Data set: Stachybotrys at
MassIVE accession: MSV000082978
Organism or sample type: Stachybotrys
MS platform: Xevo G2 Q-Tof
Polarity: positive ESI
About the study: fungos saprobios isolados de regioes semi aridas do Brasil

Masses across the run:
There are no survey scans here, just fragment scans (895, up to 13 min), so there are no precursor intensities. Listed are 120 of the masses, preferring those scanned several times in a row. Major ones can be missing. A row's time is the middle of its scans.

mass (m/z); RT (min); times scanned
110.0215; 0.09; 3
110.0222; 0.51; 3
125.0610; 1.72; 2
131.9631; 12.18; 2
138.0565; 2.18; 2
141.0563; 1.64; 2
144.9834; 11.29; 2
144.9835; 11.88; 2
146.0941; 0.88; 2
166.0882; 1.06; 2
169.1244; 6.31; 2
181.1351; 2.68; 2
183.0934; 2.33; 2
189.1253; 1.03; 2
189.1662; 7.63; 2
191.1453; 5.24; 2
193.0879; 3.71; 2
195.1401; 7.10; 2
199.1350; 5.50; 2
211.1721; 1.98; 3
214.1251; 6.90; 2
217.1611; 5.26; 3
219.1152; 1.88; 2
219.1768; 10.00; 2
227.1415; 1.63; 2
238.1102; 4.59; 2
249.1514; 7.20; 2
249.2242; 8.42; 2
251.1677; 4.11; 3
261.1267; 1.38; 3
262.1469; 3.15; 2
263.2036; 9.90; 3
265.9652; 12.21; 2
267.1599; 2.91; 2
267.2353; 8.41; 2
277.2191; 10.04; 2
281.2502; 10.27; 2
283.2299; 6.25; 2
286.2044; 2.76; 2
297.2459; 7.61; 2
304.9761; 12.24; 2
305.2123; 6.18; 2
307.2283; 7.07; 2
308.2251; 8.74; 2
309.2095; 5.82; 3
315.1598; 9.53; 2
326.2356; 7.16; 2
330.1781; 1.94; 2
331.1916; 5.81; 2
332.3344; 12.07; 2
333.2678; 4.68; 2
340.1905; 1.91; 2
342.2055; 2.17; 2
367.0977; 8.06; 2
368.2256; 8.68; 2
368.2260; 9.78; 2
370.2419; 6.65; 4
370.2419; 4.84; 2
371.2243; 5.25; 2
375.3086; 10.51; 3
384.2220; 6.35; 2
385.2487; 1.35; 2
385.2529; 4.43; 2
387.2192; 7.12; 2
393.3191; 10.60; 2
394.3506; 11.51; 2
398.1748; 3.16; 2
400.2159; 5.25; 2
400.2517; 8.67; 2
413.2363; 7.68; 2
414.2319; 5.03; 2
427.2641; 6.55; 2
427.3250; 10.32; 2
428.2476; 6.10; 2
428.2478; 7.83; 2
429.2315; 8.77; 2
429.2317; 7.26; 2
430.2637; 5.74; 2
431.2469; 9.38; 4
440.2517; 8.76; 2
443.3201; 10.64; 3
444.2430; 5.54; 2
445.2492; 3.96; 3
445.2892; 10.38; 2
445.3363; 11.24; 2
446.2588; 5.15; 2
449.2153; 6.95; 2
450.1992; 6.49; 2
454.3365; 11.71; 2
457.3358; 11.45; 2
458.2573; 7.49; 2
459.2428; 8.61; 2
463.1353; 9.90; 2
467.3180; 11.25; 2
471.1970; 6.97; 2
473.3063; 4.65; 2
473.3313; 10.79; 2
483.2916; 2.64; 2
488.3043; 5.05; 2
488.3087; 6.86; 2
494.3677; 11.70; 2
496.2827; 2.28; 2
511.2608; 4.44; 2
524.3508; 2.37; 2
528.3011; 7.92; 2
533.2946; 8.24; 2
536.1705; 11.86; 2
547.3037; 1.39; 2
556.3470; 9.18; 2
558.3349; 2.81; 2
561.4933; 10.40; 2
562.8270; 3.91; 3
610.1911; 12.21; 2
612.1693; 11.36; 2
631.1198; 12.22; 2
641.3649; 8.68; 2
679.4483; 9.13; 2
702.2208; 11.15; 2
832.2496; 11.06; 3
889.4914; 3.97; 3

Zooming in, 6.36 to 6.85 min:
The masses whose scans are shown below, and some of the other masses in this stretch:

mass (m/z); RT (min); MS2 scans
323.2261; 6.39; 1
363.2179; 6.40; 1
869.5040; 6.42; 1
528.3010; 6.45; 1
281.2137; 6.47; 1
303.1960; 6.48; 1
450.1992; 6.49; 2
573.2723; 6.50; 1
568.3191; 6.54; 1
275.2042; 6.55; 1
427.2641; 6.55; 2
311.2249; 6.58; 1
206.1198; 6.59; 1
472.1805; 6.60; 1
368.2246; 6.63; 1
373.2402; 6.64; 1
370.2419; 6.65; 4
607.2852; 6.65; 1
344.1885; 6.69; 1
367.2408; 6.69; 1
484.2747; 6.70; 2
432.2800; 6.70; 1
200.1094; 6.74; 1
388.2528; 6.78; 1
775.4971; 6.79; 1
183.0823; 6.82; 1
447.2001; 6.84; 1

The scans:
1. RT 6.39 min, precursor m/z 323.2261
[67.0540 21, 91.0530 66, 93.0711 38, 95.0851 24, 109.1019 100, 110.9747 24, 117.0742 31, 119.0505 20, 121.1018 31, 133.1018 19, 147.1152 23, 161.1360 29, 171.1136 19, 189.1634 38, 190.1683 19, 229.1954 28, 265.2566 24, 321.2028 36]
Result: Low-mass fragments fit 133.1018 C10H13+, 121.1018 C9H13+, 109.1019 C8H13+, 95.0851 C7H11+, 67.0540 C5H7+. No confident formula. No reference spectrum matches.

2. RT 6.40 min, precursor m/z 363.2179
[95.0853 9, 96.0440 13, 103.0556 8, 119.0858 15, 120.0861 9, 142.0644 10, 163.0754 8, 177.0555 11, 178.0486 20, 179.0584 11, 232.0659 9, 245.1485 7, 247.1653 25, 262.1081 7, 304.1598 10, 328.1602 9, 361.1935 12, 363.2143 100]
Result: Low-mass fragments fit 142.0644 C10H8N+, 119.0858 C9H11+, 95.0853 C7H11+. No confident formula. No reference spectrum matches.

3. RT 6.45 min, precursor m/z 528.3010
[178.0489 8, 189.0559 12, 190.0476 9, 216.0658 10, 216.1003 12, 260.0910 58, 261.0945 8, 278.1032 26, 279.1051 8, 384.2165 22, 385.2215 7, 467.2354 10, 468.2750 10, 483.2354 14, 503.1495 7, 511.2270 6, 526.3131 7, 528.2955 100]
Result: Tentatively CC(=O)OC1CCC23Oc4c(c(O)cc5c4CN(CCCCC(=O)O)C5=O)CC2(C)C(C)CCC3C1(C)C or a related isomer (C30H41NO7, [M+H]+).
Candidates for C30H41NO7 [M+H]+, with the chance of each: CC(=O)OC1CCC23Oc4c(c(O)cc5c4CN(CCCCC(=O)O)C5=O)CC2(C)C(C)CCC3C1(C)C 0.19; SQ-02-S-V1, CC(=O)OC1CCC23Oc4c(c(O)cc5c4CN(C(C(=O)O)C(C)C)C5=O)CC2(C)C(C)CCC3C1(C)C 0.16; other 0.65
Annotated peaks: m/z 528.2955 C30H42NO7+ (precursor); m/z 483.2354 C28H35O7+ loss of C2H7N; m/z 468.2750 C28H38NO5+ loss of C2H4O2; m/z 384.2165 C23H30NO4+ loss of C7H12O3; m/z 278.1032 C14H16NO5+; m/z 260.0910 C14H14NO4+; m/z 216.1003 C13H14NO2+; m/z 216.0658 C12H10NO3+; m/z 178.0489 C9H8NO3+

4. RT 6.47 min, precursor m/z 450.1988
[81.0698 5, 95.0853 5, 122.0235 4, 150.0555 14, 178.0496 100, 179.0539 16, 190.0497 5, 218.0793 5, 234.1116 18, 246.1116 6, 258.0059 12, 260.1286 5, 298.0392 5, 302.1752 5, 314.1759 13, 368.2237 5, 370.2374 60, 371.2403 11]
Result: Tentatively Chartarutine C, CC(C)=CCCC(C)=CCCC(C)=CCc1c(O)cc2c(c1OS(=O)(=O)O)CNC2=O or a related isomer (C23H31NO6S, [M+H]+). Class: Prenol lipids.
Candidates for C23H31NO6S [M+H]+, with the chance of each: Chartarutine C, CC(C)=CCCC(C)=CCCC(C)=CCc1c(O)cc2c(c1OS(=O)(=O)O)CNC2=O 0.11; other 0.89
Annotated peaks: m/z 370.2374 C23H32NO3+ loss of SO3; m/z 368.2237 C23H30NO3+ loss of H2O3S; m/z 302.1752 C18H24NO3+ loss of C5H8O3S; m/z 298.0392 C12H12NO6S+ loss of C11H20; m/z 260.1286 C15H18NO3+ loss of C8H14O3S; m/z 258.0059 C9H8NO6S+ loss of C14H24; m/z 246.1116 C14H16NO3+; m/z 234.1116 C13H16NO3+; m/z 218.0793 C12H12NO3+; m/z 190.0497 C10H8NO3+; m/z 178.0496 C9H8NO3+; m/z 150.0555 C8H8NO2+; m/z 122.0235 C6H4NO2+; m/z 95.0853 C7H11+; m/z 81.0698 C6H9+

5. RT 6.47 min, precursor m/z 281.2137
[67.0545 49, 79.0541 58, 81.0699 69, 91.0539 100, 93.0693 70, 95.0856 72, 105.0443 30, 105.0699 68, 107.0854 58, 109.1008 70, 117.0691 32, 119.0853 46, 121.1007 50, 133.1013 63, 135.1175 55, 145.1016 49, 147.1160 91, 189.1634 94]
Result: Composition C17H29O3+; not identified further.
Annotated peaks: m/z 189.1634 C14H21+ loss of C3H8O3; m/z 147.1160 C11H15+ loss of C6H14O3; m/z 145.1016 C11H13+; m/z 135.1175 C10H15+ loss of C7H14O3; m/z 133.1013 C10H13+ loss of C7H16O3; m/z 121.1007 C9H13+ loss of C8H16O3; m/z 119.0853 C9H11+ loss of C8H18O3; m/z 117.0691 C9H9+; m/z 109.1008 C8H13+ loss of C9H16O3; m/z 107.0854 C8H11+ loss of C9H18O3; m/z 105.0699 C8H9+ loss of C9H20O3; m/z 95.0856 C7H11+ loss of C10H18O3; m/z 93.0693 C7H9+ loss of C10H20O3; m/z 91.0539 C7H7+ loss of C10H22O3; m/z 81.0699 C6H9+; m/z 79.0541 C6H7+; m/z 67.0545 C5H7+

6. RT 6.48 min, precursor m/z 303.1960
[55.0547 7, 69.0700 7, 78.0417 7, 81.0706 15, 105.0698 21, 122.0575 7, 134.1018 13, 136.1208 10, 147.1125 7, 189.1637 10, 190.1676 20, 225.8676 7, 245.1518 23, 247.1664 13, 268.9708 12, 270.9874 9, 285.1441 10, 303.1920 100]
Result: Ion formula probably C17H28NaO3+.
Annotated peaks: m/z 303.1920 C17H28NaO3+ (precursor); m/z 247.1664 C14H24NaO2+ loss of C3H4O; m/z 189.1637 C14H21+ loss of C3H7NaO3; m/z 105.0698 C8H9+ loss of C9H19NaO3; m/z 81.0706 C6H9+; m/z 69.0700 C5H9+; m/z 55.0547 C4H7+

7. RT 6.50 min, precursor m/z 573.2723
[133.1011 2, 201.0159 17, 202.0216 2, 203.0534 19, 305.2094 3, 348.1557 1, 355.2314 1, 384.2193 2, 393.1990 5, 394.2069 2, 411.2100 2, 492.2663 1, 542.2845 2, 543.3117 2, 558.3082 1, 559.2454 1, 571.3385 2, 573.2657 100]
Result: Ion formula probably C29H42NaO10+.
Annotated peaks: m/z 573.2657 C29H42NaO10+ (precursor); m/z 355.2314 C16H35O8+; m/z 201.0159 C9H6NaO4+; m/z 133.1011 C10H13+

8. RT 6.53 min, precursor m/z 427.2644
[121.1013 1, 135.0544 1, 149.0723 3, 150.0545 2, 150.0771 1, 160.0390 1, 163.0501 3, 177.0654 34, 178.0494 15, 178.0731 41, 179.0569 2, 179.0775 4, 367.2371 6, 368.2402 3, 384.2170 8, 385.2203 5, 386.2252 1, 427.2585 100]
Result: C25H35N2O4+; most likely C25H34N2O4 as [M+H]+. No structure assigned.
Candidates for C25H34N2O4 [M+H]+, with the chance of each: CC(=O)OC1CCC23Oc4c(c(O)cc5c4CNC5=N)CC2(C)C(C)CCC3C1(C)C 0.18; other 0.82
Annotated peaks: m/z 427.2585 C25H35N2O4+ (precursor); m/z 384.2170 C23H30NO4+ loss of C2H5N; m/z 367.2371 C23H31N2O2+ loss of C2H4O2; m/z 178.0731 C9H10N2O2+•; m/z 178.0494 C9H8NO3+; m/z 177.0654 C9H9N2O2+; m/z 163.0501 C8H7N2O2+; m/z 150.0545 C8H8NO2+

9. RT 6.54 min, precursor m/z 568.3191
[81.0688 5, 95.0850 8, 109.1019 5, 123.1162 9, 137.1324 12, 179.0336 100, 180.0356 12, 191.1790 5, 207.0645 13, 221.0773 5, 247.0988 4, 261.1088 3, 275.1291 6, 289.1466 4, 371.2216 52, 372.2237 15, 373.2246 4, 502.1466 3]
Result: Ion formula probably C29H46NO10+.
Annotated peaks: m/z 371.2216 C23H31O4+ loss of C6H15NO6; m/z 207.0645 C11H11O4+; m/z 191.1790 C14H23+; m/z 179.0336 C9H7O4+; m/z 137.1324 C10H17+; m/z 123.1162 C9H15+; m/z 109.1019 C8H13+; m/z 95.0850 C7H11+; m/z 81.0688 C6H9+

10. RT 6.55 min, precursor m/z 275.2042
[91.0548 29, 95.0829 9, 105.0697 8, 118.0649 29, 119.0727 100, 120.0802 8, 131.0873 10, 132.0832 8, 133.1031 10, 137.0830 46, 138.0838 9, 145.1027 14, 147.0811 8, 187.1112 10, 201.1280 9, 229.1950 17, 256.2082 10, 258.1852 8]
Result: Composition C18H27O2+; not identified further. This scan alone may not settle the call.

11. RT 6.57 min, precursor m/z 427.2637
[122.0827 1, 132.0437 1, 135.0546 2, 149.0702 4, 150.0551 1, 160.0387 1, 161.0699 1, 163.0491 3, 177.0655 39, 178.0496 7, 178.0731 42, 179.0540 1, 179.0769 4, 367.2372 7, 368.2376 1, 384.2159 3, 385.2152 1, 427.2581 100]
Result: C25H35N2O4+; most likely C25H34N2O4 as [M+H]+. No structure assigned.
Candidates for C25H34N2O4 [M+H]+, with the chance of each: CC(=O)OC1CCC23Oc4c(c(O)cc5c4CNC5=N)CC2(C)C(C)CCC3C1(C)C 0.18; other 0.82
Annotated peaks: m/z 427.2581 C25H35N2O4+ (precursor); m/z 384.2159 C23H30NO4+ loss of C2H5N; m/z 367.2372 C23H31N2O2+ loss of C2H4O2; m/z 178.0731 C9H10N2O2+•; m/z 178.0496 C9H8NO3+; m/z 177.0655 C9H9N2O2+; m/z 163.0491 C8H7N2O2+; m/z 149.0702 C8H9N2O+; m/z 135.0546 C7H7N2O+

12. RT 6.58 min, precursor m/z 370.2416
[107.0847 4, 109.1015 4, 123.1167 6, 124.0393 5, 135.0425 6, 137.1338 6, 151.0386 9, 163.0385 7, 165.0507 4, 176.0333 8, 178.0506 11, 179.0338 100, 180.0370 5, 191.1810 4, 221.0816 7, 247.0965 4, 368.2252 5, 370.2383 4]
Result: Composition C23H32NO3+; not identified further. This scan alone may not settle the call. Some main peaks are unassigned, so the spectrum may be mixed.

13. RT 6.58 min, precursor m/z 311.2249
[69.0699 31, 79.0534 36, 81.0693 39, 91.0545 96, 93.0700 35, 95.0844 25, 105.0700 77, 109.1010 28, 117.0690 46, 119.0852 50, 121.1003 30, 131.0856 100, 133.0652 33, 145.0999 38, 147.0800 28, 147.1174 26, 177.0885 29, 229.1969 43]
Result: Ion formula probably C19H27N4+.
Annotated peaks: m/z 147.1174 C11H15+ loss of C8H12N4; m/z 145.0999 C11H13+ loss of C8H14N4; m/z 131.0856 C10H11+ loss of C9H16N4; m/z 121.1003 C9H13+ loss of C10H14N4; m/z 119.0852 C9H11+ loss of C10H16N4; m/z 117.0690 C9H9+ loss of C10H18N4; m/z 109.1010 C8H13+; m/z 105.0700 C8H9+; m/z 95.0844 C7H11+; m/z 93.0700 C7H9+; m/z 91.0545 C7H7+; m/z 81.0693 C6H9+; m/z 79.0534 C6H7+; m/z 69.0699 C5H9+

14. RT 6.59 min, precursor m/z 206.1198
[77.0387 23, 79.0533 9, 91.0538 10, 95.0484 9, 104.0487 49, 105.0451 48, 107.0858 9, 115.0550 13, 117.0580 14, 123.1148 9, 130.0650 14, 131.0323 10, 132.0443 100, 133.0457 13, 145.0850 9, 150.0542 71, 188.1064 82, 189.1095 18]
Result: C12H16NO2+; most likely C12H15NO2 as [M+H]+. No structure assigned.
Candidates for C12H15NO2 [M+H]+, with the chance of each: 2-amino-3-(3-methylbut-2-enyl)benzoic acid, CC(C)=CCc1cccc(C(=O)O)c1N 0.10; other 0.90
Annotated peaks: m/z 188.1064 C12H14NO+ loss of H2O; m/z 150.0542 C8H8NO2+ loss of C4H8; m/z 132.0443 C8H6NO+ loss of C4H10O; m/z 130.0650 C9H8N+ loss of C3H8O2; m/z 117.0580 C8H7N+•; m/z 115.0550 C9H7+ loss of C3H9NO2; m/z 107.0858 C8H11+ loss of C4H5NO2; m/z 104.0487 C7H6N+ loss of C5H10O2; m/z 95.0484 C6H7O+ loss of C6H9NO; m/z 91.0538 C7H7+ loss of C5H9NO2; m/z 79.0533 C6H7+ loss of C6H9NO2; m/z 77.0387 C6H5+ loss of C6H11NO2

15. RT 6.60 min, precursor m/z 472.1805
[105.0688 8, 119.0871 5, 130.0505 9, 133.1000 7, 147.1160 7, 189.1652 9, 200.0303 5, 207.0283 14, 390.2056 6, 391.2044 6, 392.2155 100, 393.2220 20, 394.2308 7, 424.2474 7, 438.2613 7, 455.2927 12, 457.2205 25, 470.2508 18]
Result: Ion formula probably C23H31NNaO6S+. Another ion of the same compound would help confirm this. Some main peaks are unassigned, so the spectrum may be mixed.

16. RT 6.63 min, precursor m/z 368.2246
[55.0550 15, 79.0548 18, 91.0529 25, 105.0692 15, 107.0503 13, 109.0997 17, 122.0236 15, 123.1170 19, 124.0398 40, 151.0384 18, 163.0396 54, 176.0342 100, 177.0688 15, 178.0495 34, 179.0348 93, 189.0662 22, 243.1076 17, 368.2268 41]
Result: Ion formula probably C23H30NO3+. This scan alone may not settle the call.
Annotated peaks: m/z 178.0495 C9H8NO3+ loss of C14H22; m/z 177.0688 C14H9+ loss of C9H21NO3; m/z 176.0342 C9H6NO3+ loss of C14H24; m/z 163.0396 C9H7O3+; m/z 151.0384 C8H7O3+; m/z 124.0398 C6H6NO2+; m/z 123.1170 C9H15+; m/z 122.0236 C6H4NO2+; m/z 105.0692 C8H9+; m/z 79.0548 C6H7+; m/z 55.0550 C4H7+

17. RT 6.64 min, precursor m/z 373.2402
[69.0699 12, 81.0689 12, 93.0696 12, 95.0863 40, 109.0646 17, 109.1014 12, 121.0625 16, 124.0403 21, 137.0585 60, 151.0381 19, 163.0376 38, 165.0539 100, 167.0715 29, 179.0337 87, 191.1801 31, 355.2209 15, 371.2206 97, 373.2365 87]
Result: Tentatively LL-Z1272.Episilon, CC(=CCc1c(O)cc(C)c(C=O)c1O)CCC1(C)C(C)CCC(=O)C1C (C23H32O4, [M+H]+).
Candidates for C23H32O4 [M+H]+, with the chance of each: LL-Z1272.Episilon, CC(=CCc1c(O)cc(C)c(C=O)c1O)CCC1(C)C(C)CCC(=O)C1C 0.50; Dysidphenol A, COC(=O)c1cc(O)c2c(c1)CC1(O2)C(C)CCC2C(C)(C)CCCC21C 0.05; CC1CCC2(C)C(C)(C)CCCC2(C)C1=Cc1cc(O)c(O)c(C=O)c1O 0.05; COc1cc2c(c(C=O)c1O)OC1(C2)C(C)CCC2C(C)(C)CCCC21C (in silico) 0.03; other 0.37
Annotated peaks: m/z 373.2365 C23H33O4+ (precursor); m/z 191.1801 C14H23+ loss of C9H10O4; m/z 179.0337 C9H7O4+ loss of C14H26; m/z 165.0539 C9H9O3+; m/z 163.0376 C9H7O3+; m/z 151.0381 C8H7O3+; m/z 137.0585 C8H9O2+; m/z 109.1014 C8H13+; m/z 109.0646 C7H9O+; m/z 95.0863 C7H11+; m/z 93.0696 C7H9+; m/z 81.0689 C6H9+; m/z 69.0699 C5H9+

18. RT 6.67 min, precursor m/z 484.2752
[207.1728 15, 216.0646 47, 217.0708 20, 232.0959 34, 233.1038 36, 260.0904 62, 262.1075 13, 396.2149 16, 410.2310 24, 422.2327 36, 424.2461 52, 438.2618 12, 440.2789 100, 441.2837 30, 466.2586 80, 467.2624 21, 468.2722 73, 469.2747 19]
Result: C28H38NO6+; most likely C28H37NO6 as [M+H]+. No structure assigned.
Annotated peaks: m/z 466.2586 C28H36NO5+ loss of H2O; m/z 440.2789 C27H38NO4+ loss of CO2; m/z 438.2618 C27H36NO4+ loss of CH2O2; m/z 424.2461 C26H34NO4+ loss of C2H4O2; m/z 422.2327 C26H32NO4+ loss of C2H6O2; m/z 410.2310 C25H32NO4+ loss of C3H6O2; m/z 396.2149 C24H30NO4+ loss of C4H8O2; m/z 262.1075 C14H16NO4+; m/z 260.0904 C14H14NO4+; m/z 233.1038 C13H15NO3+•; m/z 232.0959 C13H14NO3+; m/z 216.0646 C12H10NO3+; m/z 207.1728 C14H23O+

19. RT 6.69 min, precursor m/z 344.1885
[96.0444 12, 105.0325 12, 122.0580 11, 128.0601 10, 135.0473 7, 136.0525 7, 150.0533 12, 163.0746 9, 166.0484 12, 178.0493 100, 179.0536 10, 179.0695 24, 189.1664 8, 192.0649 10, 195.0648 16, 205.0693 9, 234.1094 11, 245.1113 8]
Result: Composition C20H26NO4+; not identified further.
Annotated peaks: m/z 195.0648 C10H11O4+ loss of C10H15N; m/z 192.0649 C10H10NO3+ loss of C10H16O; m/z 179.0695 C10H11O3+ loss of C10H15NO; m/z 178.0493 C9H8NO3+ loss of C11H18O; m/z 166.0484 C8H8NO3+ loss of C12H18O; m/z 163.0746 C10H11O2+ loss of C10H15NO2; m/z 105.0325 C7H5O+; m/z 96.0444 C5H6NO+

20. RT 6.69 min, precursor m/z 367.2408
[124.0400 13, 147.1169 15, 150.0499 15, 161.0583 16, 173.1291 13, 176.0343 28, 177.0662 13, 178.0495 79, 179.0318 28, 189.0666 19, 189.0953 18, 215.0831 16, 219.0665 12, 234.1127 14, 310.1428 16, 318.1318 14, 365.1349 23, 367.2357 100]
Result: Low-mass fragments fit 147.1169 C11H15+, 124.0400 C6H6NO2+. No confident formula. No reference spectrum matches.

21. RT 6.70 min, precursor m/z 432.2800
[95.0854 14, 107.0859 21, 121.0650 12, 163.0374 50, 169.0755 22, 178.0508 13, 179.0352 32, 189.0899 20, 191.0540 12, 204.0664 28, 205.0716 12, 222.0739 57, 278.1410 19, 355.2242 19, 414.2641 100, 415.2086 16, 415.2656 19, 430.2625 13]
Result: Ion formula probably C25H38NO5+.
Annotated peaks: m/z 414.2641 C25H36NO4+ loss of H2O; m/z 355.2242 C23H31O3+ loss of C2H7NO2; m/z 204.0664 C11H10NO3+; m/z 189.0899 C12H13O2+; m/z 121.0650 C8H9O+; m/z 107.0859 C8H11+; m/z 95.0854 C7H11+

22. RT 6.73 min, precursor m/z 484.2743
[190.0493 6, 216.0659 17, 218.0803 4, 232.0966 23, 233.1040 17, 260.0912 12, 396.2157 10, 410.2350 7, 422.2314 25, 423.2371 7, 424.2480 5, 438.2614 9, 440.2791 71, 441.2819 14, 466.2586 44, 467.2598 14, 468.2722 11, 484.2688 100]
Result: C28H38NO6+; most likely C28H37NO6 as [M+H]+. No structure assigned.
Annotated peaks: m/z 484.2688 C28H38NO6+ (precursor); m/z 466.2586 C28H36NO5+ loss of H2O; m/z 440.2791 C27H38NO4+ loss of CO2; m/z 438.2614 C27H36NO4+ loss of CH2O2; m/z 424.2480 C26H34NO4+ loss of C2H4O2; m/z 422.2314 C26H32NO4+ loss of C2H6O2; m/z 396.2157 C24H30NO4+ loss of C4H8O2; m/z 260.0912 C14H14NO4+; m/z 233.1040 C13H15NO3+•; m/z 232.0966 C13H14NO3+; m/z 218.0803 C12H12NO3+; m/z 216.0659 C12H10NO3+; m/z 190.0493 C10H8NO3+

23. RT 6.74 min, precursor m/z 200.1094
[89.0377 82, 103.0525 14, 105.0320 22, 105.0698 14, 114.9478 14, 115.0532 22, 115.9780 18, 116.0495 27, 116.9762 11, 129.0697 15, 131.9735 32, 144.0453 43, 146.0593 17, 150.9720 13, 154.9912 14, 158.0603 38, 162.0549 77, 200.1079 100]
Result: Ion formula probably C13H14NO+.

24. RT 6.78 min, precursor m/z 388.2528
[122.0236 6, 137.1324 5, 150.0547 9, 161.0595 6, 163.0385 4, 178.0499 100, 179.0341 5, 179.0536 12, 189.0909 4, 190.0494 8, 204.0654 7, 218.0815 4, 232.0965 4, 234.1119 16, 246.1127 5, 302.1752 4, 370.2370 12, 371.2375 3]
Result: C23H34NO4+; most likely C23H33NO4 as [M+H]+. No structure assigned. Class: Prenol lipids.
Annotated peaks: m/z 370.2370 C23H32NO3+ loss of H2O; m/z 246.1127 C14H16NO3+ loss of C9H18O; m/z 234.1119 C13H16NO3+ loss of C10H18O; m/z 218.0815 C12H12NO3+ loss of C11H22O; m/z 204.0654 C11H10NO3+ loss of C12H24O; m/z 190.0494 C10H8NO3+ loss of C13H26O; m/z 189.0909 C12H13O2+ loss of C11H21NO2; m/z 179.0341 C9H7O4+; m/z 178.0499 C9H8NO3+; m/z 161.0595 C10H9O2+; m/z 150.0547 C8H8NO2+; m/z 137.1324 C10H17+; m/z 122.0236 C6H4NO2+

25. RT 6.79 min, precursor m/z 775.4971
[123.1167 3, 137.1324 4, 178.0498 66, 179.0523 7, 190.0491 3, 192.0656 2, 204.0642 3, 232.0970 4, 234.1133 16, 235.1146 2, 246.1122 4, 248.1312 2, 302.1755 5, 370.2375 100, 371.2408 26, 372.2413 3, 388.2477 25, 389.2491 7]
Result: Comes out with scan 24, and the two masses fit one molecule, C23H33NO4, as [M+H]+ there and [2M+H]+ here. That would make the ion C46H67N2O8+.
Annotated peaks: m/z 388.2477 C23H34NO4+; m/z 370.2375 C23H32NO3+; m/z 302.1755 C18H24NO3+; m/z 234.1133 C13H16NO3+; m/z 232.0970 C13H14NO3+; m/z 178.0498 C9H8NO3+; m/z 137.1324 C10H17+

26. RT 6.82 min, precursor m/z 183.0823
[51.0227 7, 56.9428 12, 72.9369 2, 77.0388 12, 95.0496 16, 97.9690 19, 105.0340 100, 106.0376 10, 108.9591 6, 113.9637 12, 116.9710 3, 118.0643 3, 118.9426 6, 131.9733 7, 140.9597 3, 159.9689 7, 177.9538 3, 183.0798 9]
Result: Best structure, with high confidence: Benzophenone, O=C(c1ccccc1)c1ccccc1 (C13H10O, [M+H]+). Class: Benzene and substituted derivatives.
Candidates for C13H10O [M+H]+, with the chance of each: Benzophenone, O=C(c1ccccc1)c1ccccc1 0.91; other 0.09
Annotated peaks: m/z 183.0798 C13H11O+ (precursor); m/z 105.0340 C7H5O+ benzoyl; m/z 95.0496 C6H7O+ loss of C7H4; m/z 77.0388 C6H5+ phenyl; m/z 51.0227 C4H3+ loss of C9H8O

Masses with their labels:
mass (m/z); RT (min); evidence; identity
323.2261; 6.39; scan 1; no label
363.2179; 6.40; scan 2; no label
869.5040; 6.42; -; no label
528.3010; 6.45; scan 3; tentatively CC(=O)OC1CCC23Oc4c(c(O)cc5c4CN(CCCCC(=O)O)C5=O)CC2(C)C(C)CCC3C1(C)C or an isomer, C30H41NO7 [M+H]+
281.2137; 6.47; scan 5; C17H29O3+
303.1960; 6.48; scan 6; tentatively C17H28NaO3+
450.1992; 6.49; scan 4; tentatively Chartarutine C or an isomer, C23H31NO6S [M+H]+
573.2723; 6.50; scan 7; tentatively C29H42NaO10+
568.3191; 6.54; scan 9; tentatively C29H46NO10+
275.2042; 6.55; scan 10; probably C18H27O2+
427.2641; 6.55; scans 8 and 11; probably C25H34N2O4 [M+H]+
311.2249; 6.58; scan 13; tentatively C19H27N4+
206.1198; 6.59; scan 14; probably C12H15NO2 [M+H]+
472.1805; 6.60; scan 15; tentatively C23H31NNaO6S+ (the spectrum may be mixed)
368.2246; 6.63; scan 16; tentatively C23H30NO3+
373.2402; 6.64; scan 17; tentatively LL-Z1272.Episilon, C23H32O4 [M+H]+
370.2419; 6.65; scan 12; probably C23H32NO3+ (the spectrum may be mixed)
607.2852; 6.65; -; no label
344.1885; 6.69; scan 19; C20H26NO4+
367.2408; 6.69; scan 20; no label
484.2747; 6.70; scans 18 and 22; probably C28H37NO6 [M+H]+
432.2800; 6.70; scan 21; tentatively C25H38NO5+
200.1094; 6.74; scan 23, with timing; probably [M+NH4]+ of the molecule that gives 183.0823 (Benzophenone), usually a lab contaminant
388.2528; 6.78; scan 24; probably C23H33NO4 [M+H]+
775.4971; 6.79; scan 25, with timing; probably [2M+H]+ of the molecule that gives 388.2528 (C23H33NO4)
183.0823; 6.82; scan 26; Benzophenone, C13H10O [M+H]+, usually a lab contaminant
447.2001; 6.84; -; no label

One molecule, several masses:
- At 6.78 min, 2 masses probably come from one molecule, C23H33NO4: 388.2528 [M+H]+ and 775.4971 [2M+H]+.
- At 6.82 min, 2 masses probably come from one molecule, Benzophenone (C13H10O), usually a lab contaminant: 183.0823 [M+H]+ and 200.1094 [M+NH4]+.